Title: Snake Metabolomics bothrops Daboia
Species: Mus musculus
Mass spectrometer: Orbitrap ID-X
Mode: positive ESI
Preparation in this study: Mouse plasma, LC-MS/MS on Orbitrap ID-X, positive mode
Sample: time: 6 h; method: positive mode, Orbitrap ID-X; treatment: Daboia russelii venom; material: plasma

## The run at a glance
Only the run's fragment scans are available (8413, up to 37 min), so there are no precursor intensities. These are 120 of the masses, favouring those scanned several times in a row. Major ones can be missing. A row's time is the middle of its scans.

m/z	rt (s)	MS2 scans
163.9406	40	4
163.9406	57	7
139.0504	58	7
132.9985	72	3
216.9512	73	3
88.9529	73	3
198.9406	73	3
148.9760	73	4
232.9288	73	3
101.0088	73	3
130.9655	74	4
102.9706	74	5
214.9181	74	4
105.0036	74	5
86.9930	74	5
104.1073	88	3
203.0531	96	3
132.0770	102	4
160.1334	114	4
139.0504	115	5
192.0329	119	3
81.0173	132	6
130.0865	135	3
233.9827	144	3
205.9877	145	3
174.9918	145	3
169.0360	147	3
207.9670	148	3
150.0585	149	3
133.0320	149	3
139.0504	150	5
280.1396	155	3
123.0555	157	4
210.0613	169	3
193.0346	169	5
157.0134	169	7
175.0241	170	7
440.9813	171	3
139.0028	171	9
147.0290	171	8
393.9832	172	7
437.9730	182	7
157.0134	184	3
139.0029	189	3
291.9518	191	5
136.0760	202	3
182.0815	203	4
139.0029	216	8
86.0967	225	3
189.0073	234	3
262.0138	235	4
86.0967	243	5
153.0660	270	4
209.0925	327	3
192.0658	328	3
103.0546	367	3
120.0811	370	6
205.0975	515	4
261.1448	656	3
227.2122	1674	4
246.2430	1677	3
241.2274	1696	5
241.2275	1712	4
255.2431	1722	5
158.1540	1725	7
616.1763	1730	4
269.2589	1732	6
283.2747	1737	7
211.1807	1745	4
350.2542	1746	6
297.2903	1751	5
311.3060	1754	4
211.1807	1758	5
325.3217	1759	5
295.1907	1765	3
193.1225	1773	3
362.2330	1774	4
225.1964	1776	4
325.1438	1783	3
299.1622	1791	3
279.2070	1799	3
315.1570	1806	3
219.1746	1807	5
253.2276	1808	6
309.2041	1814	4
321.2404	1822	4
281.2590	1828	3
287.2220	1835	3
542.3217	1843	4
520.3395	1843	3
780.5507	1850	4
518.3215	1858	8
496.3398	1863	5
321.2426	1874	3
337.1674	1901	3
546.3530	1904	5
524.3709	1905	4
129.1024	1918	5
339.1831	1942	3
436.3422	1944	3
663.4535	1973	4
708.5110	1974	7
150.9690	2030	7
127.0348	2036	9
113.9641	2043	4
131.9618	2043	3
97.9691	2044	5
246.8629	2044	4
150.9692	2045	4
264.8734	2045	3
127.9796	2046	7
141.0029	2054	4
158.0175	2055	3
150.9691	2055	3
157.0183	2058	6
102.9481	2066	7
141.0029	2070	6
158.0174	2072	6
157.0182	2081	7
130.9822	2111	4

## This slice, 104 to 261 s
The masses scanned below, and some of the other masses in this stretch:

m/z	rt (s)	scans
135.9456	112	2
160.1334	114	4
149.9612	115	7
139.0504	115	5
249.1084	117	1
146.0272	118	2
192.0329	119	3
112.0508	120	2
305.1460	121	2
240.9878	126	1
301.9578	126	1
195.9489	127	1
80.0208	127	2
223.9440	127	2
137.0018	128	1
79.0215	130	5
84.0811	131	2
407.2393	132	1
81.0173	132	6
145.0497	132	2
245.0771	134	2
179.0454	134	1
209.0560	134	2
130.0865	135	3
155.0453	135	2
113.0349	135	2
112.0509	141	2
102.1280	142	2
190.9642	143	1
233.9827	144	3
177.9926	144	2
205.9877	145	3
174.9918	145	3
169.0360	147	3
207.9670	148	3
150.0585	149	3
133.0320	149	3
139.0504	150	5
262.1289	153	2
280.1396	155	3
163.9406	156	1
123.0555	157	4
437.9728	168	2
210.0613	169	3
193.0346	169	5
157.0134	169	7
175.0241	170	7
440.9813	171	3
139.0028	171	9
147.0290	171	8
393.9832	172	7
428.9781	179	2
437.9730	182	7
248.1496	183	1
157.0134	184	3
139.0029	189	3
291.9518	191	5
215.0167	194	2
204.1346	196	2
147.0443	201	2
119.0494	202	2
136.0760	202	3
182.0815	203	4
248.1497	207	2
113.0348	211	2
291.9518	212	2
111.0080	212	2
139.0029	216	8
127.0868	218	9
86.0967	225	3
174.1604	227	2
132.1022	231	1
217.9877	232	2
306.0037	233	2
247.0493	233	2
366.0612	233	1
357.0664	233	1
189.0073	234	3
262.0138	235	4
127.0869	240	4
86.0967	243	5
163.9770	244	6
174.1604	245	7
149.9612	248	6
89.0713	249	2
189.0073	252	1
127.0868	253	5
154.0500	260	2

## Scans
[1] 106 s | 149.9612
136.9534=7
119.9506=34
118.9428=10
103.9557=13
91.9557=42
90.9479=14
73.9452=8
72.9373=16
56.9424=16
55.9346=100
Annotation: Likely inorganic or metal-containing ion. Confidence 0.80.

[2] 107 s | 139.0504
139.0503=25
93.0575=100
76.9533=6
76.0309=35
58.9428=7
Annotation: Ion C6H7N2O2+, likely [M+H]+ of C6H6N2O2; structure open.

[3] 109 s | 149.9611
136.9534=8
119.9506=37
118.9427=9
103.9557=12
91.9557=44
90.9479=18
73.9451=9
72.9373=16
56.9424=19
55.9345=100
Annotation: Likely inorganic or metal-containing ion. Confidence 0.80.

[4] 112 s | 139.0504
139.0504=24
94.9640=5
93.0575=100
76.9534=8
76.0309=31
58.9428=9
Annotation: Ion C6H7N2O2+, likely [M+H]+ of C6H6N2O2; structure open.

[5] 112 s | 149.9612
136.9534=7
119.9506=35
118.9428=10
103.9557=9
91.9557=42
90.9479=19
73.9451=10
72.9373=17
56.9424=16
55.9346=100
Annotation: Likely inorganic or metal-containing ion. Confidence 0.80.

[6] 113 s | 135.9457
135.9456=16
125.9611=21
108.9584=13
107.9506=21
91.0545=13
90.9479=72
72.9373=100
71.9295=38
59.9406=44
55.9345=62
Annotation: Likely inorganic or metal-containing ion. Confidence 0.80.

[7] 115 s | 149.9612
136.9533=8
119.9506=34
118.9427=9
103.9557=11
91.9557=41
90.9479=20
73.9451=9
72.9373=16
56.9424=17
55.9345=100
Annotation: Likely inorganic or metal-containing ion. Confidence 0.80.

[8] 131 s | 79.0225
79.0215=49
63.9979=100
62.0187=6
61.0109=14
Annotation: [M+H]+ of C2H6OS; a weak lead is Dimethyl sulfoxide, C[S+](C)[O-] or something close to it. Confidence 0.53.
Structure candidates for C2H6OS [M+H]+, most likely first:
- Dimethyl sulfoxide, C[S+](C)[O-], p=18%
- 2-Mercaptoethanol, OCCS, p=4%
- not listed, p=78%

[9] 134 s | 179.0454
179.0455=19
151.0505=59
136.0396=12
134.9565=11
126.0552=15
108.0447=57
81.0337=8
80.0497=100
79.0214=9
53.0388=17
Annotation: Best ion formula, uncertain: C8H7N2O3+. Confidence 0.78.
Structure candidates for C8H8N2O4 [M+H-H2O]+, most likely first:
- 4-(2,4-dioxo-1H-pyrimidin-5-yl)but-3-enoic acid, O=C(O)CC=Cc1c[nH]c(=O)[nH]c1=O, p=10%
- not listed, p=90%

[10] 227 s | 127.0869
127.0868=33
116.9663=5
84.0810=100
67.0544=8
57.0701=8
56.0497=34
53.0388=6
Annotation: Ion C6H11N2O+, likely [M+H]+ of C6H10N2O; structure open. Confidence 0.91.
Structure candidates for C6H10N2O [M+H]+, most likely first:
- C=CC1NC(=O)NC1C (in silico), p=14%
- 4-ethyl-5,6-dihydro-1H-pyrimidin-2-one, CCC1=NC(=O)NCC1, p=10%
- 5-ethyl-3,4-dihydro-1H-pyrimidin-2-one, CCC1=CNC(=O)NC1, p=6%
- 5-ethyl-4-methyl-1,3-oxazol-2-amine, CCc1oc(N)nc1C, p=4%
- 4-ethyl-5-methyl-1,3-oxazol-2-amine, CCc1nc(N)oc1C, p=4%
- not listed, p=62%

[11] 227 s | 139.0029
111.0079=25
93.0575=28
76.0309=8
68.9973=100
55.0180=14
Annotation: Composition C6H3O4+; not identified further. Confidence 0.97.
Structure candidates for C6H4O5 [M+H-H2O]+, most likely first:
- 4-hydroxy-6-oxopyran-3-carboxylic acid, O=C(O)c1coc(=O)cc1O, p=12%
- 4-hydroxy-6-oxopyran-2-carboxylic acid, O=C(O)c1cc(O)cc(=O)o1, p=10%
- 2-hydroxy-6-oxopyran-4-carboxylic acid, O=C(O)c1cc(O)oc(=O)c1, p=8%
- not listed, p=70%

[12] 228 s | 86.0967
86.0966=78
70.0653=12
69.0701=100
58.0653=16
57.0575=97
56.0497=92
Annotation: Fragment formulas: 69.0701 C5H9+, 56.0497 C3H6N+. Composition C5H12N+; not identified further. Confidence 1.00.

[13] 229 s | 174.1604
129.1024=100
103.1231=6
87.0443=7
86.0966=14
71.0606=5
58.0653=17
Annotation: Composition C8H20N3O+; not identified further. Confidence 0.98.

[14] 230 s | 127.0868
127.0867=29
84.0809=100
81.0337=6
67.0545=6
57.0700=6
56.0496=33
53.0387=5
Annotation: Ion C6H11N2O+, likely [M+H]+ of C6H10N2O; structure open. Confidence 0.91.
Structure candidates for C6H10N2O [M+H]+, most likely first:
- C=CC1NC(=O)NC1C (in silico), p=14%
- 4-ethyl-5,6-dihydro-1H-pyrimidin-2-one, CCC1=NC(=O)NCC1, p=10%
- 5-ethyl-3,4-dihydro-1H-pyrimidin-2-one, CCC1=CNC(=O)NC1, p=6%
- 5-ethyl-4-methyl-1,3-oxazol-2-amine, CCc1oc(N)nc1C, p=4%
- 4-ethyl-5-methyl-1,3-oxazol-2-amine, CCc1nc(N)oc1C, p=4%
- not listed, p=62%

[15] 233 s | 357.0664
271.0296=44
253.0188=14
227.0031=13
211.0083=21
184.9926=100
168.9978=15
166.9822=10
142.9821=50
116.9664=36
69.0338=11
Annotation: Formula candidates: C11H17O13+, score 0.85. Assuming C11H17O13+: fragment formulas: 271.0296 C7H11O11+, 253.0188 C7H9O10+, 211.0083 C5H7O9+, 69.0338 C4H5O+. Precursor loses C6H10O4 to 211.0083.

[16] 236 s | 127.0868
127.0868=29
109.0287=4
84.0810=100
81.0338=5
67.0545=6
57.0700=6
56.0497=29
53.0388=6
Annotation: Ion C6H11N2O+, likely [M+H]+ of C6H10N2O; structure open. Confidence 0.91.
Structure candidates for C6H10N2O [M+H]+, most likely first:
- C=CC1NC(=O)NC1C (in silico), p=14%
- 4-ethyl-5,6-dihydro-1H-pyrimidin-2-one, CCC1=NC(=O)NCC1, p=10%
- 5-ethyl-3,4-dihydro-1H-pyrimidin-2-one, CCC1=CNC(=O)NC1, p=6%
- 5-ethyl-4-methyl-1,3-oxazol-2-amine, CCc1oc(N)nc1C, p=4%
- 4-ethyl-5-methyl-1,3-oxazol-2-amine, CCc1nc(N)oc1C, p=4%
- not listed, p=62%

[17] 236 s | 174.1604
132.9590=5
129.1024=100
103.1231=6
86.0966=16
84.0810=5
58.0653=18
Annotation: Peaks explained: 129.1024 C6H13N2O+, 86.0966 C5H12N+, 58.0653 C3H8N+. Composition C8H20N3O+; not identified further. Confidence 0.98.

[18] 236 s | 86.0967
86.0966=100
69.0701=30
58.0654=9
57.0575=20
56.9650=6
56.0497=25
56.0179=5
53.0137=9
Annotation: Composition C5H12N+; not identified further. Confidence 1.00.

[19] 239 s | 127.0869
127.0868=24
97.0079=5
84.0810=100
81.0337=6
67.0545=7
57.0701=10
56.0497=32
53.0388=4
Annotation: Fragments: 84.0810 C5H10N+, 57.0701 C4H9+, 56.0497 C3H6N+. Ion C6H11N2O+, likely [M+H]+ of C6H10N2O; structure open. Confidence 0.91.
Structure candidates for C6H10N2O [M+H]+, most likely first:
- C=CC1NC(=O)NC1C (in silico), p=14%
- 4-ethyl-5,6-dihydro-1H-pyrimidin-2-one, CCC1=NC(=O)NCC1, p=10%
- 5-ethyl-3,4-dihydro-1H-pyrimidin-2-one, CCC1=CNC(=O)NC1, p=6%
- 5-ethyl-4-methyl-1,3-oxazol-2-amine, CCc1oc(N)nc1C, p=4%
- 4-ethyl-5-methyl-1,3-oxazol-2-amine, CCc1nc(N)oc1C, p=4%
- not listed, p=62%

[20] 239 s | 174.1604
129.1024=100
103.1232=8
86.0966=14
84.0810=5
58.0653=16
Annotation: Composition C8H20N3O+; not identified further. Confidence 0.98.

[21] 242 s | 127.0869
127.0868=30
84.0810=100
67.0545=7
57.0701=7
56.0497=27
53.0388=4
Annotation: Ion C6H11N2O+, likely [M+H]+ of C6H10N2O; structure open. Confidence 0.90.
Structure candidates for C6H10N2O [M+H]+, most likely first:
- C=CC1NC(=O)NC1C (in silico), p=14%
- 4-ethyl-5,6-dihydro-1H-pyrimidin-2-one, CCC1=NC(=O)NCC1, p=10%
- 5-ethyl-3,4-dihydro-1H-pyrimidin-2-one, CCC1=CNC(=O)NC1, p=6%
- 5-ethyl-4-methyl-1,3-oxazol-2-amine, CCc1oc(N)nc1C, p=4%
- 4-ethyl-5-methyl-1,3-oxazol-2-amine, CCc1nc(N)oc1C, p=4%
- not listed, p=62%

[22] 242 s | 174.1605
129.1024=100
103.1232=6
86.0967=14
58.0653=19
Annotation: Assigned ions: 129.1024 C6H13N2O+, 58.0653 C3H8N+. Composition C8H20N3O+; not identified further. Confidence 0.98.

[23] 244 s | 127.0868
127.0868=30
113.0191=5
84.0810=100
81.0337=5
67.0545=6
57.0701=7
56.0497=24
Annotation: Ion C6H11N2O+, likely [M+H]+ of C6H10N2O; structure open. Confidence 0.90.
Structure candidates for C6H10N2O [M+H]+, most likely first:
- C=CC1NC(=O)NC1C (in silico), p=14%
- 4-ethyl-5,6-dihydro-1H-pyrimidin-2-one, CCC1=NC(=O)NCC1, p=10%
- 5-ethyl-3,4-dihydro-1H-pyrimidin-2-one, CCC1=CNC(=O)NC1, p=6%
- 5-ethyl-4-methyl-1,3-oxazol-2-amine, CCc1oc(N)nc1C, p=4%
- 4-ethyl-5-methyl-1,3-oxazol-2-amine, CCc1nc(N)oc1C, p=4%
- not listed, p=62%

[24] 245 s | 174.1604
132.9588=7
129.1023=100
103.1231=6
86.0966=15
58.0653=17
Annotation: Composition C8H20N3O+; not identified further. Confidence 1.00.
Structure candidates for C8H19N3O [M+H]+, most likely first:
- 1-[3-(dimethylamino)propyl]-3-ethylurea, CCNC(=O)NCCCN(C)C, p=20%
- not listed, p=80%

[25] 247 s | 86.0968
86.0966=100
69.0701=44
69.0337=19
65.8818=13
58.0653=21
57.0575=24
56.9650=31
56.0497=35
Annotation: Composition C5H12N+; not identified further. Confidence 1.00.

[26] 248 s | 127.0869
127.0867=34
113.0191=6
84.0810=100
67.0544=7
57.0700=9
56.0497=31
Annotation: Composition C6H11N2O+; not identified further. May be an in-source fragment. Confidence 1.00.

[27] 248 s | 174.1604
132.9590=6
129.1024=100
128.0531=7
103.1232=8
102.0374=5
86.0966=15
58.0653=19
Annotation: Composition C8H20N3O+; not identified further. Confidence 0.98.

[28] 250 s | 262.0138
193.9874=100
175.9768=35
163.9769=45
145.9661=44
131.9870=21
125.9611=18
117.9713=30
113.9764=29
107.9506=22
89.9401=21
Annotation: Likely inorganic or metal-containing ion. Confidence 0.80.

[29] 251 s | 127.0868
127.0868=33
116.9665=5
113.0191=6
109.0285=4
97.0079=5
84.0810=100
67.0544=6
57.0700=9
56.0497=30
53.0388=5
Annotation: Fragments: 84.0810 C5H10N+, 56.0497 C3H6N+. Composition C6H11N2O+; not identified further. May be an in-source fragment. Confidence 1.00.

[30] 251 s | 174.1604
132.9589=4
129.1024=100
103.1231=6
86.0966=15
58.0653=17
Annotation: Composition C8H20N3O+; not identified further. Confidence 0.98.

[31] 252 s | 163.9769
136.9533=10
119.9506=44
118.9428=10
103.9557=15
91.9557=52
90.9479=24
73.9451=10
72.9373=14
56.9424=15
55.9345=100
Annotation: Likely inorganic or metal-containing ion. Confidence 0.80.

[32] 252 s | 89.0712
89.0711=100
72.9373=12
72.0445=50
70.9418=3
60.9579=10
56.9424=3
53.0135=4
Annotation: Ion C3H9N2O+, likely [M+H]+ of C3H8N2O; structure open. Confidence 0.81.
Structure candidates for C3H8N2O [M+H]+, most likely first:
- 1,1-Dimethylurea, CN(C)C(N)=O, p=15%
- ethylurea, CCNC(N)=O, p=8%
- alaninamide, CC(N)C(N)=O, p=6%
- beta-alaninamide, NCCC(N)=O, p=5%
- not listed, p=66%

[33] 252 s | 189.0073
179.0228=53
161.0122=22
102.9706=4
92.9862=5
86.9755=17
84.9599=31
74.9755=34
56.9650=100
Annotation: Likely inorganic or metal-containing ion. Confidence 0.80.

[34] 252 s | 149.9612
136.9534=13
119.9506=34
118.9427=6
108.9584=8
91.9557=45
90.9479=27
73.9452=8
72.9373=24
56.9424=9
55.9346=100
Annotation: Likely inorganic or metal-containing ion. Confidence 0.80.

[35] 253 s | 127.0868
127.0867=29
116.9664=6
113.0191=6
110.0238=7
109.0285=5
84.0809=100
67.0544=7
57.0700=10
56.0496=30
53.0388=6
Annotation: Assigned product ions: 84.0809 C5H10N+, 67.0544 C5H7+, 57.0700 C4H9+, 56.0496 C3H6N+. Composition C6H11N2O+; not identified further. May be an in-source fragment. Confidence 0.99.

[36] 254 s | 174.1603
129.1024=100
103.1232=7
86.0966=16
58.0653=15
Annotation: Assigned product ions: 129.1024 C6H13N2O+, 103.1232 C5H15N2+, 86.0966 C5H12N+, 58.0653 C3H8N+. Composition C8H20N3O+; not identified further. Confidence 0.98.

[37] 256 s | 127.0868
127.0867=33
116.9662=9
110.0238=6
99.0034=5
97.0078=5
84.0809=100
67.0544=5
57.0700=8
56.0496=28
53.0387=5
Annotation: Ion C6H11N2O+, likely [M+H]+ of C6H10N2O; structure open. Confidence 0.90.
Structure candidates for C6H10N2O [M+H]+, most likely first:
- C=CC1NC(=O)NC1C (in silico), p=14%
- 4-ethyl-5,6-dihydro-1H-pyrimidin-2-one, CCC1=NC(=O)NCC1, p=10%
- 5-ethyl-3,4-dihydro-1H-pyrimidin-2-one, CCC1=CNC(=O)NC1, p=6%
- 5-ethyl-4-methyl-1,3-oxazol-2-amine, CCc1oc(N)nc1C, p=4%
- 4-ethyl-5-methyl-1,3-oxazol-2-amine, CCc1nc(N)oc1C, p=4%
- not listed, p=62%

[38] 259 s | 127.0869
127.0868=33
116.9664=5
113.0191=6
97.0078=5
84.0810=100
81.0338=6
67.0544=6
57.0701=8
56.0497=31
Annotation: Peaks explained: 84.0810 C5H10N+, 56.0497 C3H6N+. Ion C6H11N2O+, likely [M+H]+ of C6H10N2O; structure open. Confidence 0.90.
Structure candidates for C6H10N2O [M+H]+, most likely first:
- C=CC1NC(=O)NC1C (in silico), p=14%
- 4-ethyl-5,6-dihydro-1H-pyrimidin-2-one, CCC1=NC(=O)NCC1, p=10%
- 5-ethyl-3,4-dihydro-1H-pyrimidin-2-one, CCC1=CNC(=O)NC1, p=6%
- 5-ethyl-4-methyl-1,3-oxazol-2-amine, CCc1oc(N)nc1C, p=4%
- 4-ethyl-5-methyl-1,3-oxazol-2-amine, CCc1nc(N)oc1C, p=4%
- not listed, p=62%

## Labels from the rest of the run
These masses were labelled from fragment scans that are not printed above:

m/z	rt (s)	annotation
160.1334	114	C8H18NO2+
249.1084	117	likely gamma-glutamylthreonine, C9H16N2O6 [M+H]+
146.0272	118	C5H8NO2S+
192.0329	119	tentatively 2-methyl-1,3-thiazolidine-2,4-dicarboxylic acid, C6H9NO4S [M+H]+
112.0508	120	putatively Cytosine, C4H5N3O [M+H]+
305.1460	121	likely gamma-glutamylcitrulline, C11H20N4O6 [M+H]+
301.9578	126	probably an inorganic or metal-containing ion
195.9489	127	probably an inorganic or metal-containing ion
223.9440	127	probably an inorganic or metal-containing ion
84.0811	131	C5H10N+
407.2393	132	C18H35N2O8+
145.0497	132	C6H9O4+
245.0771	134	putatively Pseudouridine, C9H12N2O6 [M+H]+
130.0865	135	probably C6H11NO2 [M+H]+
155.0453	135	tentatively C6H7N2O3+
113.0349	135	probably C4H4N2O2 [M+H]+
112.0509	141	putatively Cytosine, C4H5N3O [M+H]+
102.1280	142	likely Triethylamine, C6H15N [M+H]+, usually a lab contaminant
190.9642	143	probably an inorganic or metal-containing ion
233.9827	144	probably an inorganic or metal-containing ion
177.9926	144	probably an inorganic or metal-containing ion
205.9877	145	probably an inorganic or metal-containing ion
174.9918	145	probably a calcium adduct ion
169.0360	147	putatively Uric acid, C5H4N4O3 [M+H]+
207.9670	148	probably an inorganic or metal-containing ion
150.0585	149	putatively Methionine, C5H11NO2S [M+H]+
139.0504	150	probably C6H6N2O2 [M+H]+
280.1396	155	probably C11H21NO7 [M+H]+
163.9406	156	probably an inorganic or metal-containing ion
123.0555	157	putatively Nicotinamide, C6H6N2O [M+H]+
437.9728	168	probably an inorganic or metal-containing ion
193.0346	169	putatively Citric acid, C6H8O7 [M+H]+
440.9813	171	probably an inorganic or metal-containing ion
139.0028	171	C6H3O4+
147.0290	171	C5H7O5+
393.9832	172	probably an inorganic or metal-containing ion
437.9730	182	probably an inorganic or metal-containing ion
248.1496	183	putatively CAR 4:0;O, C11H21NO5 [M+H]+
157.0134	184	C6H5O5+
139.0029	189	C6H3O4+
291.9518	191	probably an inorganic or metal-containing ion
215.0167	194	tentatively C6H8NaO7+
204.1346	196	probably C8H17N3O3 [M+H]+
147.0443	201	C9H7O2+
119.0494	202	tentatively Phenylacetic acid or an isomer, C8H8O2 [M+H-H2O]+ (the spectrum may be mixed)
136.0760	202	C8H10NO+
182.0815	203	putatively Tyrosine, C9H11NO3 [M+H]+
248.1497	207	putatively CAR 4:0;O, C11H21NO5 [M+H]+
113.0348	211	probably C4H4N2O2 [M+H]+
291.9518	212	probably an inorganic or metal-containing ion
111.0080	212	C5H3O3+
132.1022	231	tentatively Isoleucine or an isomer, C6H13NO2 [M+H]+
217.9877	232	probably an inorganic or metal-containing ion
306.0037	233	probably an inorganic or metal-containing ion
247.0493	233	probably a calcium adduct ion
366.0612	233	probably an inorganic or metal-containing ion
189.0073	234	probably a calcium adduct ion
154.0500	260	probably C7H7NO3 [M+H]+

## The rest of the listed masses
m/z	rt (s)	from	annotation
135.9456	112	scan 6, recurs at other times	probably an inorganic or metal-containing ion (perhaps background, or a peak's tail)
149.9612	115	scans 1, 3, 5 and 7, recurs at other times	probably an inorganic or metal-containing ion (perhaps background, or a peak's tail)
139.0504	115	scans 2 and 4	probably C6H6N2O2 [M+H]+
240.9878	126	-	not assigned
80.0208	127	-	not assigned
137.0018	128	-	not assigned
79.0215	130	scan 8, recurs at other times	tentatively Dimethyl sulfoxide or an isomer, C2H6OS [M+H]+, usually a lab contaminant (perhaps background, or a peak's tail)
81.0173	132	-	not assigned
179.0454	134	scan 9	tentatively C8H7N2O3+
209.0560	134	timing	probably [M+H-2H2O]+ of the molecule that gives 245.0771 (putatively Pseudouridine)
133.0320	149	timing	probably [M+H-NH3]+ of the molecule that gives 150.0585 (putatively Methionine)
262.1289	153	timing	probably [M+H-H2O]+ of the molecule that gives 280.1396 (C11H21NO7)
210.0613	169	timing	probably [M+NH4]+ of the molecule that gives 193.0346 (putatively Citric acid)
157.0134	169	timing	probably [M+H-2H2O]+ of the molecule that gives 193.0346 (putatively Citric acid)
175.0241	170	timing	probably [M+H-H2O]+ of the molecule that gives 193.0346 (putatively Citric acid)
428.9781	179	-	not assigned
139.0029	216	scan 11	C6H3O4+
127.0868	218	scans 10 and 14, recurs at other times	probably C6H10N2O [M+H]+ (perhaps background, or a peak's tail)
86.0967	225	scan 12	C5H12N+
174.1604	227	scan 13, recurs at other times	C8H20N3O+ (perhaps background, or a peak's tail)
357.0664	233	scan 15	not assigned
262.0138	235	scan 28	probably an inorganic or metal-containing ion
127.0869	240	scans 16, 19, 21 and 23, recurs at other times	probably C6H10N2O [M+H]+ (perhaps background, or a peak's tail)
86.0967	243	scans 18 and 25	C5H12N+
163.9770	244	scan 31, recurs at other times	probably an inorganic or metal-containing ion (perhaps background, or a peak's tail)
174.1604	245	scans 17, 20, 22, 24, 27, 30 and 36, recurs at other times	C8H20N3O+ (perhaps background, or a peak's tail)
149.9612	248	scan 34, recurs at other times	probably an inorganic or metal-containing ion (perhaps background, or a peak's tail)
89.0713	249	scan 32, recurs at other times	probably C3H8N2O [M+H]+ (perhaps background, or a peak's tail)
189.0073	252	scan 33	probably an inorganic or metal-containing ion
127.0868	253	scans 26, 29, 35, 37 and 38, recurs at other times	probably C6H10N2O [M+H]+ (perhaps background, or a peak's tail)

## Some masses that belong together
- At 134 s, 2 masses probably come from one molecule, putatively Pseudouridine (C9H12N2O6): 245.0771 [M+H]+ and 209.0560 [M+H-2H2O]+.
- At 149 s, 2 masses probably come from one molecule, putatively Methionine (C5H11NO2S): 150.0585 [M+H]+ and 133.0320 [M+H-NH3]+.
- At 155 s, 2 masses probably come from one molecule, C11H21NO7: 280.1396 [M+H]+ and 262.1289 [M+H-H2O]+.
- At 169 s, 4 masses probably come from one molecule, putatively Citric acid (C6H8O7): 193.0346 [M+H]+, 210.0613 [M+NH4]+, 175.0241 [M+H-H2O]+ and 157.0134 [M+H-2H2O]+.